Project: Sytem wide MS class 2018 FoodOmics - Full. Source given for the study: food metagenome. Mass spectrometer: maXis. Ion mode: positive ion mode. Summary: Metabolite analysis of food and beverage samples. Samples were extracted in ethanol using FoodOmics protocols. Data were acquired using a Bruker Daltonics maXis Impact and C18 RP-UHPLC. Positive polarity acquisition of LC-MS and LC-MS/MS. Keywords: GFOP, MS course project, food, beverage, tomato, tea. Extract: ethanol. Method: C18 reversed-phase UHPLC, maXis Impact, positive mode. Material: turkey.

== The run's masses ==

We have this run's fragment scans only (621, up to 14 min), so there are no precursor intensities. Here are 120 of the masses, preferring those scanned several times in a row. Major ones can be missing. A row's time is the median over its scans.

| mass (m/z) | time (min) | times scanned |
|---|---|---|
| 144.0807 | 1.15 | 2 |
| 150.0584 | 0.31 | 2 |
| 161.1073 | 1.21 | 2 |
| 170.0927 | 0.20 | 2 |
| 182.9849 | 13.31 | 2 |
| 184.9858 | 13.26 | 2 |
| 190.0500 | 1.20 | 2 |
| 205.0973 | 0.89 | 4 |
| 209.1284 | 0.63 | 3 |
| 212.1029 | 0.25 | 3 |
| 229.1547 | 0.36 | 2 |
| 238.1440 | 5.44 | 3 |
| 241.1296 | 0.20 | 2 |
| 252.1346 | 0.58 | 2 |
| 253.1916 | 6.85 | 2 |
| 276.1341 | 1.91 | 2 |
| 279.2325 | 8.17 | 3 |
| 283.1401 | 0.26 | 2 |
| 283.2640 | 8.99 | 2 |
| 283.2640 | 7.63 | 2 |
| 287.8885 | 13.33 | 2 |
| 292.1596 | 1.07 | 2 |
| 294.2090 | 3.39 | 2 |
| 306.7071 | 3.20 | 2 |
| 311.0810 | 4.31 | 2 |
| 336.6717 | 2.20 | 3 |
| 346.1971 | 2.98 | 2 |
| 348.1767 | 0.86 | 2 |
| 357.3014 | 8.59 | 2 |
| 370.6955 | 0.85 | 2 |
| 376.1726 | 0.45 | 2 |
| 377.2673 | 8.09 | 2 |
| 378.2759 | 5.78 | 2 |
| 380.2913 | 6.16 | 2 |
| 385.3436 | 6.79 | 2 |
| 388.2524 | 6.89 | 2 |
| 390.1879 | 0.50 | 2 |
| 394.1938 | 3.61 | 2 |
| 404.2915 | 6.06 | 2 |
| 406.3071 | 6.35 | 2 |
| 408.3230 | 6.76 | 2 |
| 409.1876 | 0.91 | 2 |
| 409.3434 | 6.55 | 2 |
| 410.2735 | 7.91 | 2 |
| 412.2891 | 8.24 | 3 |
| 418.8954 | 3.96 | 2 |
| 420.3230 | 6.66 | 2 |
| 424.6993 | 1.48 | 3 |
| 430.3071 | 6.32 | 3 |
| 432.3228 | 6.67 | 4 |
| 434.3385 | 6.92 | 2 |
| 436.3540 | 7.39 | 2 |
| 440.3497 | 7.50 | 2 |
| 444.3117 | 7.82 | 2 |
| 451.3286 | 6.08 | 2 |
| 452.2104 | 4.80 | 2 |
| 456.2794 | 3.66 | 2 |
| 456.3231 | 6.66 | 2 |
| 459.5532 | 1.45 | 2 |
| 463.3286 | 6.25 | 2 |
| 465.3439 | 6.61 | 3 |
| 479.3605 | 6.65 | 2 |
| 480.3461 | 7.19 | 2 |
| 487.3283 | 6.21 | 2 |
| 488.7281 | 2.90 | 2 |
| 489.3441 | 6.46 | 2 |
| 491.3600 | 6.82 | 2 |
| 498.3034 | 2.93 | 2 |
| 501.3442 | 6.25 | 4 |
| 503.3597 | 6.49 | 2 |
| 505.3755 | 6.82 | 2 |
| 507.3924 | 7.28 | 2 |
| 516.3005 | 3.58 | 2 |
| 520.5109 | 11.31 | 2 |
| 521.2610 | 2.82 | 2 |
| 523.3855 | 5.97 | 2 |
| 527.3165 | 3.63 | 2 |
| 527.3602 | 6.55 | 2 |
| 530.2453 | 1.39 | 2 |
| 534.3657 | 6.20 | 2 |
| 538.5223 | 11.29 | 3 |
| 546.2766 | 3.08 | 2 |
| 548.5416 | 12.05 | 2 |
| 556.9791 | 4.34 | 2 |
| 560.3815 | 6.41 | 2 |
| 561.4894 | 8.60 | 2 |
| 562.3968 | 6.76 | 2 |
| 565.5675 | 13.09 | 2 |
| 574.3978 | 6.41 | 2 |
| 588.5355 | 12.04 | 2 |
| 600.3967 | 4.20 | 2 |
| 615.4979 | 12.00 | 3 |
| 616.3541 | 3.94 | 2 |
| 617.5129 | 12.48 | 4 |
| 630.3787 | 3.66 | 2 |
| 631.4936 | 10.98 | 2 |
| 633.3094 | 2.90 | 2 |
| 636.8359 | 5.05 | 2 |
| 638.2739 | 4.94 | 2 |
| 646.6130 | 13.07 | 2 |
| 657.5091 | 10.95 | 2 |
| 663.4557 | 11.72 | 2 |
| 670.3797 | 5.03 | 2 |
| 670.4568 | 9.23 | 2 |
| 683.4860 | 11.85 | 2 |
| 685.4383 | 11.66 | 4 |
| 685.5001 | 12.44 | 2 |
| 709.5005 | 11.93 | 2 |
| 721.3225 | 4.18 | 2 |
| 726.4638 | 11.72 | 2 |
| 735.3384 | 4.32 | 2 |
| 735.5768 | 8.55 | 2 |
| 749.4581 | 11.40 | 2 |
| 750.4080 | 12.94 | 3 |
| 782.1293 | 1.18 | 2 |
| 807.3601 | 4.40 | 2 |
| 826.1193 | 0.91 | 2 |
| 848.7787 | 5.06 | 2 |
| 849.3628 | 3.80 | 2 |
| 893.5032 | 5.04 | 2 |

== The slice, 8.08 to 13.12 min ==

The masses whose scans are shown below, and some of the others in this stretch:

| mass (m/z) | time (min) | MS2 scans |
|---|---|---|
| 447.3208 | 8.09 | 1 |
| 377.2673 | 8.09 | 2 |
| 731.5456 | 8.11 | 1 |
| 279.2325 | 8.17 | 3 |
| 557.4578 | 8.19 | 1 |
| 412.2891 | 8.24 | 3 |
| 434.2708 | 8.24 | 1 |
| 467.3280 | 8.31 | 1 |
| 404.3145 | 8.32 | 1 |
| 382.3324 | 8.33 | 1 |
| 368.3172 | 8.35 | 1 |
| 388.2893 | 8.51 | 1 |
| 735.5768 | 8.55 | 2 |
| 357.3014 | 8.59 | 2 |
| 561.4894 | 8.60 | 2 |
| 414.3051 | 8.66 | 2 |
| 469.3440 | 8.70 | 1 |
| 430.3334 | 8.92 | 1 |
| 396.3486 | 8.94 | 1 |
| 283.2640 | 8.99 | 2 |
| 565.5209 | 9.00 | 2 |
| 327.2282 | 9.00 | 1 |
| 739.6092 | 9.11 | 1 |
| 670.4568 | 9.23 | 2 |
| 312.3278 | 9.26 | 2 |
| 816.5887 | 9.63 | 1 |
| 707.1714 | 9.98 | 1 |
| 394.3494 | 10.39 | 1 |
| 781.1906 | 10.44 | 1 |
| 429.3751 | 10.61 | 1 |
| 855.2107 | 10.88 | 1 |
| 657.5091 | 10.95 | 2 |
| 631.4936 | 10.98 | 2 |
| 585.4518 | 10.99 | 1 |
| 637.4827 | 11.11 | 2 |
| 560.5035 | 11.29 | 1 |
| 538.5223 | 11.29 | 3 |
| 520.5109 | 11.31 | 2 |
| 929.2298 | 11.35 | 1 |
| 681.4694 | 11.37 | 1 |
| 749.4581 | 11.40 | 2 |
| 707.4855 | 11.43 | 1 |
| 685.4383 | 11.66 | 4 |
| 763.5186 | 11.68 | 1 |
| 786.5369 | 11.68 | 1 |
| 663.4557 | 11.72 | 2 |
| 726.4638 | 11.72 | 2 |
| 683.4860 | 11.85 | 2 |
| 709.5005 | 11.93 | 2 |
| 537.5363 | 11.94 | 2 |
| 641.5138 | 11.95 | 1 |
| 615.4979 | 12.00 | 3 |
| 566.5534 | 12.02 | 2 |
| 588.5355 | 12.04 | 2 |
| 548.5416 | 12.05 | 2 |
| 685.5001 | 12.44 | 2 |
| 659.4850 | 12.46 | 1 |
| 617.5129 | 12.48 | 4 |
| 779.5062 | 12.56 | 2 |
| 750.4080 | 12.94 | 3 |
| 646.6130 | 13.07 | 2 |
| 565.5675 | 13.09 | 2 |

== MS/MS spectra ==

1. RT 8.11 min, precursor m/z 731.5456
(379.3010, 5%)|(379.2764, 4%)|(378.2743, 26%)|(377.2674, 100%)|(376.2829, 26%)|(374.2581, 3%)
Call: Composition C42H76NaO8+; not identified further. Estimated probability 0.99.
Peaks: 379.3010 = C27H39O+

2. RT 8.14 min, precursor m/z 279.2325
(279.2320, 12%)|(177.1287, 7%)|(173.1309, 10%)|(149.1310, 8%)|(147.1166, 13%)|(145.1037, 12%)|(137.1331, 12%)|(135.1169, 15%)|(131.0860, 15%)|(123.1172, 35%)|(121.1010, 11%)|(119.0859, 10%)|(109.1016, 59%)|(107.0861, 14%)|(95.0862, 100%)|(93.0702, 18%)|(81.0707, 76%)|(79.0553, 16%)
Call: Probably FA 18:3, C18H30O2, as [M+H]+. Estimated probability 0.82.
Peaks: 279.2320 = C18H31O2+ precursor; 147.1166 = C11H15+ loss of C7H16O2; 137.1331 = C10H17+ loss of C8H14O2; 135.1169 = C10H15+ loss of C8H16O2; 131.0860 = C10H11+; 123.1172 = C9H15+ loss of C9H16O2; 121.1010 = C9H13+ loss of C9H18O2; 119.0859 = C9H11+ loss of C9H20O2; 109.1016 = C8H13+ loss of C10H18O2; 107.0861 = C8H11+ loss of C10H20O2; 95.0862 = C7H11+ loss of C11H20O2; 93.0702 = C7H9+ loss of C11H22O2; 81.0707 = C6H9+ loss of C12H22O2; 79.0553 = C6H7+

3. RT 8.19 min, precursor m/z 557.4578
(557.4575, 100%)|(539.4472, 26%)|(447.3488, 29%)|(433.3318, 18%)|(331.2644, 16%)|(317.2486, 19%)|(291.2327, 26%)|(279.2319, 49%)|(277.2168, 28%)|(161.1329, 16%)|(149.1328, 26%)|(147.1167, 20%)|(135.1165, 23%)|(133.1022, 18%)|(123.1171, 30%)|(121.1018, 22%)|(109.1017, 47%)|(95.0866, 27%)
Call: Appears at about the same time as scan 2, and together they fit one molecule, C18H30O2, as [M+H]+ there and [2M+H]+ here. That would make the ion C36H61O4+.
Peaks: 557.4575 = C36H61O4+ precursor; 539.4472 = C36H59O3+ loss of H2O; 447.3488 = C28H47O4+ loss of C8H14; 433.3318 = C27H45O4+ loss of C9H16; 331.2644 = C22H35O2+; 317.2486 = C21H33O2+; 291.2327 = C19H31O2+; 279.2319 = C18H31O2+; 277.2168 = C18H29O2+; 161.1329 = C12H17+; 149.1328 = C11H17+; 147.1167 = C11H15+; 135.1165 = C10H15+; 133.1022 = C10H13+; 123.1171 = C9H15+; 121.1018 = C9H13+; 109.1017 = C8H13+; 95.0866 = C7H11+

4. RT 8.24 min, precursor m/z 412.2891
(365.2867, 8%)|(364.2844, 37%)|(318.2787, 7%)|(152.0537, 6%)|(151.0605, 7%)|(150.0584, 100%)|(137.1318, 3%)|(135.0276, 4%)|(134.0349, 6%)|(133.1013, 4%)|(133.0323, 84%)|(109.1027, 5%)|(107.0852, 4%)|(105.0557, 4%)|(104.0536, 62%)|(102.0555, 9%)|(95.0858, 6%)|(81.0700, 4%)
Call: A weak lead: FA 18:2 amide of methionine, C23H41NO3S, [M+H]+. Estimated probability 0.60.
Peaks: 364.2844 = C22H38NO3+ loss of CH4S; 318.2787 = C21H36NO+ loss of C2H6O2S; 152.0537 = C8H10NS+; 150.0584 = C5H12NO2S+; 133.0323 = C5H9O2S+; 107.0852 = C8H11+; 104.0536 = C4H10NS+; 102.0555 = C4H8NO2+; 95.0858 = C7H11+; 81.0700 = C6H9+

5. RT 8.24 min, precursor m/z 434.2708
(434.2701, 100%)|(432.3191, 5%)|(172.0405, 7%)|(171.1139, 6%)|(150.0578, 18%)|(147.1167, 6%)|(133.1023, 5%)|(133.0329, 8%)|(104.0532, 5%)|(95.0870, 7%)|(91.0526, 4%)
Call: Appears at about the same time as scan 4, and the two masses fit one molecule, C23H41NO3S, as [M+H]+ there and [M+Na]+ here. A weak lead: FA 18:2 amide of methionine, C23H41NO3S, [M+Na]+. Estimated probability 0.60.
Peaks: 434.2701 = C23H41NNaO3S+ precursor; 150.0578 = C5H12NO2S+; 147.1167 = C11H15+; 133.1023 = C10H13+; 133.0329 = C5H9O2S+; 104.0532 = C4H10NS+

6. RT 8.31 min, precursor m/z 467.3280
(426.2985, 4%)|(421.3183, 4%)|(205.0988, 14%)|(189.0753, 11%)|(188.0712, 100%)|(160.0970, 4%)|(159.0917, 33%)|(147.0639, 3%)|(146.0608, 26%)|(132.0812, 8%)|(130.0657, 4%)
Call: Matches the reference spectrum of FA 18:2 amide of tryptophan: C29H42N2O3, ion [M+H]+. Compound class: N-acyl amide.
Peaks: 188.0712 = C11H10NO2+; 159.0917 = C10H11N2+; 146.0608 = C9H8NO+; 132.0812 = C9H10N+; 130.0657 = C9H8N+

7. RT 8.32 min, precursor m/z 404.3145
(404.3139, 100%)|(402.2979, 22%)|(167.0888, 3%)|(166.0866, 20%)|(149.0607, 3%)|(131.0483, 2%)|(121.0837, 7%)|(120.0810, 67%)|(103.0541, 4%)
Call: Putatively Phe-C16:0 (C25H41NO3, [M+H]+): CCCCCCCCCCCCCCCC(=O)NC(Cc1ccccc1)C(=O)O Chain isomers are possible.
Peaks: 404.3139 = C25H42NO3+ precursor; 166.0866 = C9H12NO2+; 149.0607 = C9H9O2+; 131.0483 = C9H7O+; 120.0810 = C8H10N+; 103.0541 = C8H7+

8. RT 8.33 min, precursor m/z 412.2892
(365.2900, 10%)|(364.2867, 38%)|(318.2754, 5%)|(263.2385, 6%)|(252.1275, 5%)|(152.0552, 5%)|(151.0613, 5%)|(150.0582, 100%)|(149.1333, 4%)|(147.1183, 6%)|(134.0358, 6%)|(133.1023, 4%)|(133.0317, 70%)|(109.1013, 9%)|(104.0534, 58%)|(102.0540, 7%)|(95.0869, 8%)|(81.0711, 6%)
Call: C23H41NO3S, seen as [M+H]+: FA 18:2 amide of methionine. Class: N-acyl amide.
Peaks: 364.2867 = C22H38NO3+ loss of CH4S; 263.2385 = C18H31O+ loss of C5H11NO2S; 150.0582 = C5H12NO2S+; 149.1333 = C11H17+; 133.1023 = C10H13+; 133.0317 = C5H9O2S+; 109.1013 = C8H13+; 104.0534 = C4H10NS+

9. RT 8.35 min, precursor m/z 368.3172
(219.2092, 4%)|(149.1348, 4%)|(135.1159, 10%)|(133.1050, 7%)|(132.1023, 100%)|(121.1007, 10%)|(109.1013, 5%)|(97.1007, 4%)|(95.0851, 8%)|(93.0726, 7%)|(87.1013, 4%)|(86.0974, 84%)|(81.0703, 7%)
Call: [M+H]+ of FA 16:1 amide of leucine, C22H41NO3. Estimated probability 0.92.
Peaks: 132.1023 = C6H14NO2+; 121.1007 = C9H13+; 109.1013 = C8H13+; 95.0851 = C7H11+; 86.0974 = C5H12N+; 81.0703 = C6H9+

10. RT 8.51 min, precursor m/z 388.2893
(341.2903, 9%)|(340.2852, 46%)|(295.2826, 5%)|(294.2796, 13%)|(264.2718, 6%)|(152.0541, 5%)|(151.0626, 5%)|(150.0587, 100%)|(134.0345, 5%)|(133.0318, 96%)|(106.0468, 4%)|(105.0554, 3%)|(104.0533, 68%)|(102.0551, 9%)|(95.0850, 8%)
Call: Met-C16:0, C21H41NO3S, [M+H]+, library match (level 2). SMILES CCCCCCCCCCCCCCCC(=O)NC(CCSC)C(=O)O Chain, branch and double-bond positions are not determined.
Peaks: 340.2852 = C20H38NO3+ loss of CH4S; 294.2796 = C19H36NO+ loss of C2H6O2S; 150.0587 = C5H12NO2S+; 133.0318 = C5H9O2S+; 104.0533 = C4H10NS+; 102.0551 = C4H8NO2+; 95.0850 = C7H11+

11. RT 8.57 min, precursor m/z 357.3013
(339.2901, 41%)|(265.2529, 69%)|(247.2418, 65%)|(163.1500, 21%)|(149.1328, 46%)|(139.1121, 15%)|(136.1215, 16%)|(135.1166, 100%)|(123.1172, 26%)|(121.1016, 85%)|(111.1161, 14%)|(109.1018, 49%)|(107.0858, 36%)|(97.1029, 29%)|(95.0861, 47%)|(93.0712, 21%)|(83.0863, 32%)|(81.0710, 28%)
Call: Lipid MG 18:1 (C21H40O4, [M+H]+), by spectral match. The chain is known only by its carbons and double bonds. Compound class: monoacylglycerol.
Peaks: 339.2901 = C21H39O3+ loss of H2O; 265.2529 = C18H33O+ loss of C3H8O3; 247.2418 = C18H31+; 149.1328 = C11H17+; 139.1121 = C9H15O+; 135.1166 = C10H15+; 123.1172 = C9H15+; 121.1016 = C9H13+; 111.1161 = C8H15+; 109.1018 = C8H13+; 107.0858 = C8H11+; 95.0861 = C7H11+; 83.0863 = C6H11+; 81.0710 = C6H9+

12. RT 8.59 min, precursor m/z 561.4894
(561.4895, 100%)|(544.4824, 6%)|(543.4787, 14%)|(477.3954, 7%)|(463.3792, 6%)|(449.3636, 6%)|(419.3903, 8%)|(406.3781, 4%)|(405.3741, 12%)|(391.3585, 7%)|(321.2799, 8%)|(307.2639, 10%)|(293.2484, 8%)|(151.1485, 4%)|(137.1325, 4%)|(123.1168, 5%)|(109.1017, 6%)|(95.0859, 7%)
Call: Composition C36H65O4+; not identified further. Estimated probability 0.99. Class: Fatty Acyls.
Peaks: 561.4895 = C36H65O4+ precursor; 543.4787 = C36H63O3+ loss of H2O; 477.3954 = C30H53O4+ loss of C6H12; 463.3792 = C29H51O4+ loss of C7H14; 449.3636 = C28H49O4+ loss of C8H16; 419.3903 = C28H51O2+ loss of C8H14O2; 405.3741 = C27H49O2+ loss of C9H16O2; 391.3585 = C26H47O2+ loss of C10H18O2; 321.2799 = C21H37O2+; 307.2639 = C20H35O2+; 293.2484 = C19H33O2+; 151.1485 = C11H19+; 137.1325 = C10H17+; 123.1168 = C9H15+; 109.1017 = C8H13+; 95.0859 = C7H11+

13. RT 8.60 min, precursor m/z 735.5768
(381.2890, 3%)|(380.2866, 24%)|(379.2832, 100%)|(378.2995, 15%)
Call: Appears at about the same time as scan 11, and together they fit one molecule, C21H40O4, as [M+H]+ there and [2M+Na]+ here. So this ion is probably C42H80NaO8+.

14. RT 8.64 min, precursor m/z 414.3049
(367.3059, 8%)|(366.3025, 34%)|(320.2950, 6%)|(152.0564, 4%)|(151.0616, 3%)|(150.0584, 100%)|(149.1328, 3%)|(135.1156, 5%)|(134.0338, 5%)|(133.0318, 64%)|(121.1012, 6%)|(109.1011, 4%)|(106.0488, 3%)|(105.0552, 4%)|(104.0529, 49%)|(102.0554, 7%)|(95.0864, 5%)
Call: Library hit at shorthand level: FA 18:1 amide of methionine | C23H43NO3S | [M+H]+. (N-acyl amide).
Peaks: 366.3025 = C22H40NO3+ loss of CH4S; 320.2950 = C21H38NO+ loss of C2H6O2S; 150.0584 = C5H12NO2S+; 149.1328 = C11H17+; 133.0318 = C5H9O2S+; 121.1012 = C9H13+; 109.1011 = C8H13+; 104.0529 = C4H10NS+; 102.0554 = C4H8NO2+; 95.0864 = C7H11+

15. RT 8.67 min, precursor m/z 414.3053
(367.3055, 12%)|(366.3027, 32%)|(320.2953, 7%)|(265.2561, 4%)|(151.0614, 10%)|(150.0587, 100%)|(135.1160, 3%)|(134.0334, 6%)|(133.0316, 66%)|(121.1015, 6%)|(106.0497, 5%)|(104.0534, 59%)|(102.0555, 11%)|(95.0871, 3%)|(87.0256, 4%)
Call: FA 18:1 amide of methionine, C23H43NO3S, [M+H]+ (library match). The chain is known only by its carbons and double bonds. (N-acyl amide).
Peaks: 366.3027 = C22H40NO3+ loss of CH4S; 320.2953 = C21H38NO+ loss of C2H6O2S; 150.0587 = C5H12NO2S+; 133.0316 = C5H9O2S+; 121.1015 = C9H13+; 106.0497 = C3H8NO3+; 104.0534 = C4H10NS+; 102.0555 = C4H8NO2+; 87.0256 = C4H7S+

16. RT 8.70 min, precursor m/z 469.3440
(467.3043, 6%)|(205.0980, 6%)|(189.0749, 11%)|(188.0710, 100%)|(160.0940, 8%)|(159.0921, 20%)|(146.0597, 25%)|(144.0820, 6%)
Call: C29H45N2O3+; most likely C29H44N2O3 as [M+H]+. No structure assigned. Estimated probability 0.98. Class: Carboxylic acids and derivatives.
Peaks: 205.0980 = C11H13N2O2+; 188.0710 = C11H10NO2+; 159.0921 = C10H11N2+; 146.0597 = C9H8NO+

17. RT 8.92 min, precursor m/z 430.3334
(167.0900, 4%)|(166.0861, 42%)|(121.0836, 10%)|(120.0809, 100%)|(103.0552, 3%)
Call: C27H44NO3+; most likely C27H43NO3 as [M+H]+. No structure assigned. Estimated probability 1.00. Class: Carboxylic acids and derivatives.
Peaks: 166.0861 = C9H12NO2+; 120.0809 = C8H10N+

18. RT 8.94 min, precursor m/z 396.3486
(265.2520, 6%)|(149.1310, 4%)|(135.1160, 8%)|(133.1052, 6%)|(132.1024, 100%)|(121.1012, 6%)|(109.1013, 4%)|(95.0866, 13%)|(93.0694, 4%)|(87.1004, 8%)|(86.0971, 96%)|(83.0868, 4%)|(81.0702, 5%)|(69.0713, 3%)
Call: FA 18:1 amide of leucine, C24H45NO3, [M+H]+ (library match). Class: N-acyl amide.
Peaks: 265.2520 = C18H33O+ loss of C6H13NO2; 132.1024 = C6H14NO2+; 121.1012 = C9H13+; 109.1013 = C8H13+; 95.0866 = C7H11+; 93.0694 = C7H9+; 86.0971 = C5H12N+; 81.0702 = C6H9+

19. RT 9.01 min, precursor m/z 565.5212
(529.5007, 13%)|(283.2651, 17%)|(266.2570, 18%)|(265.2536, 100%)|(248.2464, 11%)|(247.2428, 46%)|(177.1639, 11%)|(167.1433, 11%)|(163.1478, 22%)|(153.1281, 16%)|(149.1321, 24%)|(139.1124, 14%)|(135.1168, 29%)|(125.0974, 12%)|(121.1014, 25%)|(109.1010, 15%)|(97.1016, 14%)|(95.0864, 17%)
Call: Composition C36H69O4+; not identified further. Estimated probability 1.00. Class: Fatty Acyls.
Peaks: 529.5007 = C36H65O2+ loss of 2 H2O; 283.2651 = C18H35O2+; 265.2536 = C18H33O+; 247.2428 = C18H31+; 177.1639 = C13H21+; 167.1433 = C11H19O+; 163.1478 = C12H19+; 153.1281 = C10H17O+; 149.1321 = C11H17+; 139.1124 = C9H15O+; 135.1168 = C10H15+; 121.1014 = C9H13+; 109.1010 = C8H13+; 97.1016 = C7H13+; 95.0864 = C7H11+

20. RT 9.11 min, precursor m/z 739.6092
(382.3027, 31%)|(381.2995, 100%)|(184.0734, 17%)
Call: Composition C42H84NaO8+; not identified further. Estimated probability 0.96.

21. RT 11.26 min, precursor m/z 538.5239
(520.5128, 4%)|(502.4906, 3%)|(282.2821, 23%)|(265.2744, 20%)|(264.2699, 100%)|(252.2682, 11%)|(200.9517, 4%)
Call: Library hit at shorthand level: Cer 18:1;O2/16:0 | C34H67NO3 | [M+H]+. Belongs to ceramide.
Peaks: 264.2699 = C18H34N+; 252.2682 = C17H34N+

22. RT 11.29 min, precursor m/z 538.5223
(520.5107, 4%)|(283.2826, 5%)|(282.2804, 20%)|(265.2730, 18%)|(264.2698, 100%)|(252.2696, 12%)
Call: Level 3: Cer 18:1;O2/16:0 | C34H67NO3 | [M+H]+. Double-bond positions are not determined.
Peaks: 282.2804 = C18H36NO+; 264.2698 = C18H34N+; 252.2696 = C17H34N+

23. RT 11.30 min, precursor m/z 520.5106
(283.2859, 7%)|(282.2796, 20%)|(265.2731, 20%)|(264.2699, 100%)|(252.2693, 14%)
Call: Comes out with scan 21, and the two masses fit one molecule, C34H67NO3, as [M+H]+ there and [M+H-H2O]+ here. The fragments point to ceramide: Cer 18:1;O2/16:0, C34H67NO3, [M+H-H2O]+.
Peaks: 282.2796 = C18H36NO+; 264.2699 = C18H34N+; 252.2693 = C17H34N+

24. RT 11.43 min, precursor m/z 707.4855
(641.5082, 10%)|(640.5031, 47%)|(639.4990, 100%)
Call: Formula candidates: C46H68NaO2S+ 0.09. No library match.

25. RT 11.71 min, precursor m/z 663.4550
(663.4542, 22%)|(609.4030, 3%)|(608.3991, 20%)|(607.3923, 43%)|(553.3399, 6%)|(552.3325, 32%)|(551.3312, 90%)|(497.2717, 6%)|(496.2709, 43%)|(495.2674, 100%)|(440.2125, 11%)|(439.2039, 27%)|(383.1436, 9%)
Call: Neutral formula C42H63O4P ([M+H]+); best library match Tris(2,4-di-tert-butylphenyl)phosphate, SMILES CC(C)(C)c1ccc(OP(=O)(Oc2ccc(C(C)(C)C)cc2C(C)(C)C)Oc2ccc(C(C)(C)C)cc2C(C)(C)C)c(C(C)(C)C)c1. Belongs to Organic phosphoric acids and derivatives.
Peaks: 663.4542 = C42H64O4P+ precursor; 608.3991 = C38H57O4P+•; 607.3923 = C38H56O4P+ loss of C4H8; 551.3312 = C34H48O4P+ loss of C8H16; 495.2674 = C30H40O4P+ loss of C12H24; 440.2125 = C26H33O4P+•; 439.2039 = C26H32O4P+

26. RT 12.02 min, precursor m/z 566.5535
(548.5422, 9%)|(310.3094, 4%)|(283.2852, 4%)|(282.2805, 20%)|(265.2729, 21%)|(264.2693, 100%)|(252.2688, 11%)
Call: Lipid: Cer 18:1;O2/18:0 (C36H71NO3, [M+H]+).
Peaks: 548.5422 = C36H70NO2+ loss of H2O; 310.3094 = C20H40NO+; 282.2805 = C18H36NO+; 264.2693 = C18H34N+; 252.2688 = C17H34N+

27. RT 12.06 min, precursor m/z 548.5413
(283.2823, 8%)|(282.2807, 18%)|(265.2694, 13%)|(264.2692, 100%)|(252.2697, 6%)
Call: Appears at about the same time as scan 26, and the two masses fit one molecule, C36H71NO3, as [M+H]+ there and [M+H-H2O]+ here. [M+H-H2O]+ of Cer 18:1;O2/18:0, C36H71NO3 (rule-based lipid annotation). Double-bond positions are not determined.
Peaks: 282.2807 = C18H36NO+; 264.2692 = C18H34N+; 252.2697 = C17H34N+

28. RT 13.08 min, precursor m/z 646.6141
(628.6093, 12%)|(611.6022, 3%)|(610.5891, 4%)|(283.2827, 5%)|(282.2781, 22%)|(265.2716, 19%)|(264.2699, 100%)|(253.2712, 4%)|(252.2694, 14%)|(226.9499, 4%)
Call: Level 3: Cer 18:1;O2/24:2 | C42H79NO3 | [M+H]+. Double-bond positions are not determined.
Peaks: 282.2781 = C18H36NO+; 264.2699 = C18H34N+; 252.2694 = C17H34N+

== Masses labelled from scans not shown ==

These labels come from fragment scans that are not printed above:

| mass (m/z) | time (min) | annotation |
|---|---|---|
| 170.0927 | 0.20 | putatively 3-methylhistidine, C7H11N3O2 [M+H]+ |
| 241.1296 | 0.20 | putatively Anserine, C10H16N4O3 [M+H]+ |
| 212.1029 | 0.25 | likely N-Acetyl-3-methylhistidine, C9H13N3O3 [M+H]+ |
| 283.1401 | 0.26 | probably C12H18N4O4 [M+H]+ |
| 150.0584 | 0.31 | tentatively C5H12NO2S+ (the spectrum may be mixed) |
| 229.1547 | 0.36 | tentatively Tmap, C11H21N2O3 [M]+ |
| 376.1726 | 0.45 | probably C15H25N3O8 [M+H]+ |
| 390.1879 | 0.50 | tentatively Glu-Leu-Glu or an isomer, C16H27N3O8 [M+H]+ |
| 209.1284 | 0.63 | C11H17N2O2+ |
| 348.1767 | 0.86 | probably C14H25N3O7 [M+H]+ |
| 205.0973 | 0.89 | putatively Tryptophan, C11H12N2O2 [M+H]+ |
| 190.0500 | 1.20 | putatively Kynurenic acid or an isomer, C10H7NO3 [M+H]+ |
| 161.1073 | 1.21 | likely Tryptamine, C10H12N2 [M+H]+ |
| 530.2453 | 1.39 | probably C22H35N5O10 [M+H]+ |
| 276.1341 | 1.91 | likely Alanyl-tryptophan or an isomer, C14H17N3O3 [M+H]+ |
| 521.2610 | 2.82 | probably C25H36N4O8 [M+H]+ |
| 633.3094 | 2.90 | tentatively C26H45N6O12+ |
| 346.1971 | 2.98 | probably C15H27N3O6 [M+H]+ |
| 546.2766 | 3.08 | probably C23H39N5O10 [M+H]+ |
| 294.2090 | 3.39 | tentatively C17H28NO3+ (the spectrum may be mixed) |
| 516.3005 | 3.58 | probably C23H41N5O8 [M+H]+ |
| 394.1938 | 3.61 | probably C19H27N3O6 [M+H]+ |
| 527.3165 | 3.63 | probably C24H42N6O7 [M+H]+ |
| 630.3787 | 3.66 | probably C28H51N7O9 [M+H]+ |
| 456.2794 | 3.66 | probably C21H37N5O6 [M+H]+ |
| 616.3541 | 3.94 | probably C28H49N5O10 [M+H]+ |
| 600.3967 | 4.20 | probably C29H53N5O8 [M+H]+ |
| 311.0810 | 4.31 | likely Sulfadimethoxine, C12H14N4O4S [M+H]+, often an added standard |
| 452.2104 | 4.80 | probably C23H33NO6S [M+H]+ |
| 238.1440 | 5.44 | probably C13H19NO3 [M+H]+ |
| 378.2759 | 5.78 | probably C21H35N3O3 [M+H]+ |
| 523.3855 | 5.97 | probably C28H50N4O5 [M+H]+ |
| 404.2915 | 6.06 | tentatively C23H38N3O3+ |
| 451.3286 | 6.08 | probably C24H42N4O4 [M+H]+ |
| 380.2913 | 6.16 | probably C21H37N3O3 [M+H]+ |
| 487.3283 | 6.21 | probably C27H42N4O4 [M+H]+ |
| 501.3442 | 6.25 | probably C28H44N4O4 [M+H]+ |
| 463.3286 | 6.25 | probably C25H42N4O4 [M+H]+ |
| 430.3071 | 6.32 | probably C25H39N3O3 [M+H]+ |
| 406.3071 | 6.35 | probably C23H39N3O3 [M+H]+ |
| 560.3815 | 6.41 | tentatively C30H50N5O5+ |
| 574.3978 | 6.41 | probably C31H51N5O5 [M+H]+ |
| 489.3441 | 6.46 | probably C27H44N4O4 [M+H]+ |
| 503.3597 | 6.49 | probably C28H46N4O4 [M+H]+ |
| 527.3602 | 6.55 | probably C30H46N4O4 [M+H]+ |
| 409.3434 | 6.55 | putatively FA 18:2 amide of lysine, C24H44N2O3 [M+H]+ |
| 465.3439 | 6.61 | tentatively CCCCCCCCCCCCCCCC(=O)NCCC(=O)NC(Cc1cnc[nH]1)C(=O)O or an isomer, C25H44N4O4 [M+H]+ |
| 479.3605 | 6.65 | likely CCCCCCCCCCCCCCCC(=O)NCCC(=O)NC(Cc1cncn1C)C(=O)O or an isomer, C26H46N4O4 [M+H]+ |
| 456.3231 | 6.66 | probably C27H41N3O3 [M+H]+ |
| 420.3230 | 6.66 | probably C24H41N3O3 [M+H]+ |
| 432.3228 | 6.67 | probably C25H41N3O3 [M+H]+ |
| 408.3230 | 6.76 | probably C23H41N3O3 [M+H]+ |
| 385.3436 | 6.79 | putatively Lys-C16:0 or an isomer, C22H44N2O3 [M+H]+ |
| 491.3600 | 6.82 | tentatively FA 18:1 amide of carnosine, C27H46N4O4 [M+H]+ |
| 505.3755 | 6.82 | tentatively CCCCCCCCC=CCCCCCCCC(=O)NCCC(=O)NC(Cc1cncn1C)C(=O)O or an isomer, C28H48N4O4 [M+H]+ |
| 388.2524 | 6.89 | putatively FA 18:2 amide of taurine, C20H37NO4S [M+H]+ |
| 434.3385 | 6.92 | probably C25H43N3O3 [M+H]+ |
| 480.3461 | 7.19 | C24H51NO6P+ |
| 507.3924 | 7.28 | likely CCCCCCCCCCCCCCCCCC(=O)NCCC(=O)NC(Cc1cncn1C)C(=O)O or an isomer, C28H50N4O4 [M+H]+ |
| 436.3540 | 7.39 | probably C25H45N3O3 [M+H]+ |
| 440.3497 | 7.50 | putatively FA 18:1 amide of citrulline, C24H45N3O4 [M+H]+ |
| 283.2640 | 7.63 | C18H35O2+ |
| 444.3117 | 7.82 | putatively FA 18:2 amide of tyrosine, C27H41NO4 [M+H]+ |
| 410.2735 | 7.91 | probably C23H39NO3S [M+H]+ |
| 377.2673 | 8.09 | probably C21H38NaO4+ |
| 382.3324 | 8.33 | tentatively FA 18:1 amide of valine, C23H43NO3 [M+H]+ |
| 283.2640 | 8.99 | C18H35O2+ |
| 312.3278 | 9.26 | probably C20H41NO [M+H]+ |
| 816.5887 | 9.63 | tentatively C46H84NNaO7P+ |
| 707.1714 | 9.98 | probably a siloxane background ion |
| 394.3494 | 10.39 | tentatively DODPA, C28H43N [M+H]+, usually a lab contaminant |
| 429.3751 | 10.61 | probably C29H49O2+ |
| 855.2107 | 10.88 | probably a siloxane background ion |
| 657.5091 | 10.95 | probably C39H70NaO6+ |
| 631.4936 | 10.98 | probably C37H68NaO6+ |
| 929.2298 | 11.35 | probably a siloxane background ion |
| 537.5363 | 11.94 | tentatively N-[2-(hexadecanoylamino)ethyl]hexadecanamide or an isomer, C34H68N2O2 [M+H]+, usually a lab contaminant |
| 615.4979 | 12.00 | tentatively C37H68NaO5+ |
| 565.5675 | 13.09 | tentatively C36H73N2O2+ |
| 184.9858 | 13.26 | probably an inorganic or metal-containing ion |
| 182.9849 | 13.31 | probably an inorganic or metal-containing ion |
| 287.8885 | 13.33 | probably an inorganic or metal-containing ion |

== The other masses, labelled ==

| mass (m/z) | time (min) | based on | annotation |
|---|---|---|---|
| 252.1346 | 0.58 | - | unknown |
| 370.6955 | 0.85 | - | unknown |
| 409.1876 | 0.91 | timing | probably [2M+H]+ of the molecule that gives 205.0973 (putatively Tryptophan) |
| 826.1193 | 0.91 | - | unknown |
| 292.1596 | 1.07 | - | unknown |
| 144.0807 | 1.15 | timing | probably [M+H-NH3]+ of the molecule that gives 161.1073 (likely Tryptamine) |
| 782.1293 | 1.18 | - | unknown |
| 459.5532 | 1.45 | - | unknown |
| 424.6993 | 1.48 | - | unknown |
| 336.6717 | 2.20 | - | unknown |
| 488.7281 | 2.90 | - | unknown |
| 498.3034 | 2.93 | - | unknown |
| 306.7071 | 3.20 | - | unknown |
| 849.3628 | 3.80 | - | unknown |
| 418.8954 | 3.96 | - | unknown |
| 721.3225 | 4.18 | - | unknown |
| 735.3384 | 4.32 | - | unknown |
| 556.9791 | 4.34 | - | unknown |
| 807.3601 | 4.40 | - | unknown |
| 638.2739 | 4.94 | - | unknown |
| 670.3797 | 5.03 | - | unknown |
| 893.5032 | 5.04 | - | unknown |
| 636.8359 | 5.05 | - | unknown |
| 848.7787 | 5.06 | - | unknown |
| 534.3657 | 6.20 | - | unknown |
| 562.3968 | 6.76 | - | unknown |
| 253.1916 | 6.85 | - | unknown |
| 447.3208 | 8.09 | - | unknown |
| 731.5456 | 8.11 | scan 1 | C42H76NaO8+ |
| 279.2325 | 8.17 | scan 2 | likely FA 18:3, C18H30O2 [M+H]+ |
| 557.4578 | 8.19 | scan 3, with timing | probably [2M+H]+ of the molecule that gives 279.2325 (likely FA 18:3) |
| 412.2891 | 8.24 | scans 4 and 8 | putatively FA 18:2 amide of methionine, C23H41NO3S [M+H]+ |
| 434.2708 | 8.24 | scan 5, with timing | probably [M+Na]+ of the molecule that gives 412.2891 (putatively FA 18:2 amide of methionine) |
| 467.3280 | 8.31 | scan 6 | putatively FA 18:2 amide of tryptophan, C29H42N2O3 [M+H]+ |
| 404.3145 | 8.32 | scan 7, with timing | putatively Phe-C16:0 or an isomer, C25H41NO3 [M+H]+, though it may just be [M+Na]+ of the molecule that gives 382.3324 (tentatively FA 18:1 amide of valine) |
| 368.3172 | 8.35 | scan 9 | FA 16:1 amide of leucine, C22H41NO3 [M+H]+ |
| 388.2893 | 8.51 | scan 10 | putatively Met-C16:0 or an isomer, C21H41NO3S [M+H]+ |
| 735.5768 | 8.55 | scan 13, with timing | probably [2M+Na]+ of the molecule that gives 357.3014 (putatively MG 18:1) |
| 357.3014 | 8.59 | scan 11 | putatively MG 18:1, C21H40O4 [M+H]+ |
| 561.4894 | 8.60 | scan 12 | C36H65O4+ |
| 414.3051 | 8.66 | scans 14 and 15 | putatively FA 18:1 amide of methionine, C23H43NO3S [M+H]+ |
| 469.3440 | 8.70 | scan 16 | probably C29H44N2O3 [M+H]+ |
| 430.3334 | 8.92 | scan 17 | probably C27H43NO3 [M+H]+ |
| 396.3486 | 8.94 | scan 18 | putatively FA 18:1 amide of leucine, C24H45NO3 [M+H]+ |
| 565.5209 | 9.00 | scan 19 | C36H69O4+ |
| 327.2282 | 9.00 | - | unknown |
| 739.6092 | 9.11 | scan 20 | C42H84NaO8+ |
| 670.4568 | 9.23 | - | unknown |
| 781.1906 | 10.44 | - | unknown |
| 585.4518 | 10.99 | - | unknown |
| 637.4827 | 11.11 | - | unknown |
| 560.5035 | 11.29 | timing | probably [M+Na]+ of the molecule that gives 538.5223 (putatively Cer 18:1;O2/16:0) |
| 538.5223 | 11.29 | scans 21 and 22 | putatively Cer 18:1;O2/16:0, C34H67NO3 [M+H]+ |
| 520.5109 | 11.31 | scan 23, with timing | probably [M+H-H2O]+ of the molecule that gives 538.5223 (putatively Cer 18:1;O2/16:0) |
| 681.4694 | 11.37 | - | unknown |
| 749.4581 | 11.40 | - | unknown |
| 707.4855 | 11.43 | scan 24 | unknown |
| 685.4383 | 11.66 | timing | probably [M+Na]+ of the molecule that gives 663.4557 (putatively Tris(2,4-di-tert-butylphenyl)phosphate), usually a lab contaminant |
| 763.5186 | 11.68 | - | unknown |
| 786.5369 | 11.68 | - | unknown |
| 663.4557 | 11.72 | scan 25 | putatively Tris(2,4-di-tert-butylphenyl)phosphate, C42H63O4P [M+H]+, usually a lab contaminant |
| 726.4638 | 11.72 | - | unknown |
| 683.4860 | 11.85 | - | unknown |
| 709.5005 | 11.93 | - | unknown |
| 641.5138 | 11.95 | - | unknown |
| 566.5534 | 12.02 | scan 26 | Cer 18:1;O2/18:0, C36H71NO3 [M+H]+ |
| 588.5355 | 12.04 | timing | probably [M+Na]+ of the molecule that gives 566.5534 (Cer 18:1;O2/18:0) |
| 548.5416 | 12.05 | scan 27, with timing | probably [M+H-H2O]+ of the molecule that gives 566.5534 (Cer 18:1;O2/18:0) |
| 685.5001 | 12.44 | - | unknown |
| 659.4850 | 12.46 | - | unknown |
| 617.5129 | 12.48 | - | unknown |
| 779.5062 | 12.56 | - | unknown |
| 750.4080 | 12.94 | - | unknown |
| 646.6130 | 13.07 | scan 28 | Cer 18:1;O2/24:2, C42H79NO3 [M+H]+ |

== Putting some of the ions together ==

- At 0.89 min, 2 masses probably come from one molecule, putatively Tryptophan (C11H12N2O2): 205.0973 [M+H]+ and 409.1876 [2M+H]+.
- At 1.21 min, 2 masses probably come from one molecule, likely Tryptamine (C10H12N2): 161.1073 [M+H]+ and 144.0807 [M+H-NH3]+.
- At 8.17 min, 2 masses probably come from one molecule, likely FA 18:3 (C18H30O2): 279.2325 [M+H]+ and 557.4578 [2M+H]+.
- At 8.24 min, 2 masses probably come from one molecule, putatively FA 18:2 amide of methionine (C23H41NO3S): 412.2891 [M+H]+ and 434.2708 [M+Na]+.
- At 8.59 min, 2 masses probably come from one molecule, putatively MG 18:1 (C21H40O4): 357.3014 [M+H]+ and 735.5768 [2M+Na]+.
- At 11.29 min, 3 masses probably come from one molecule, putatively Cer 18:1;O2/16:0 (C34H67NO3): 538.5223 [M+H]+, 560.5035 [M+Na]+ and 520.5109 [M+H-H2O]+.
- At 11.72 min, 2 masses probably come from one molecule, putatively Tris(2,4-di-tert-butylphenyl)phosphate (C42H63O4P), usually a lab contaminant: 663.4557 [M+H]+ and 685.4383 [M+Na]+.
- At 12.02 min, 3 masses probably come from one molecule, Cer 18:1;O2/18:0 (C36H71NO3): 566.5534 [M+H]+, 588.5355 [M+Na]+ and 548.5416 [M+H-H2O]+.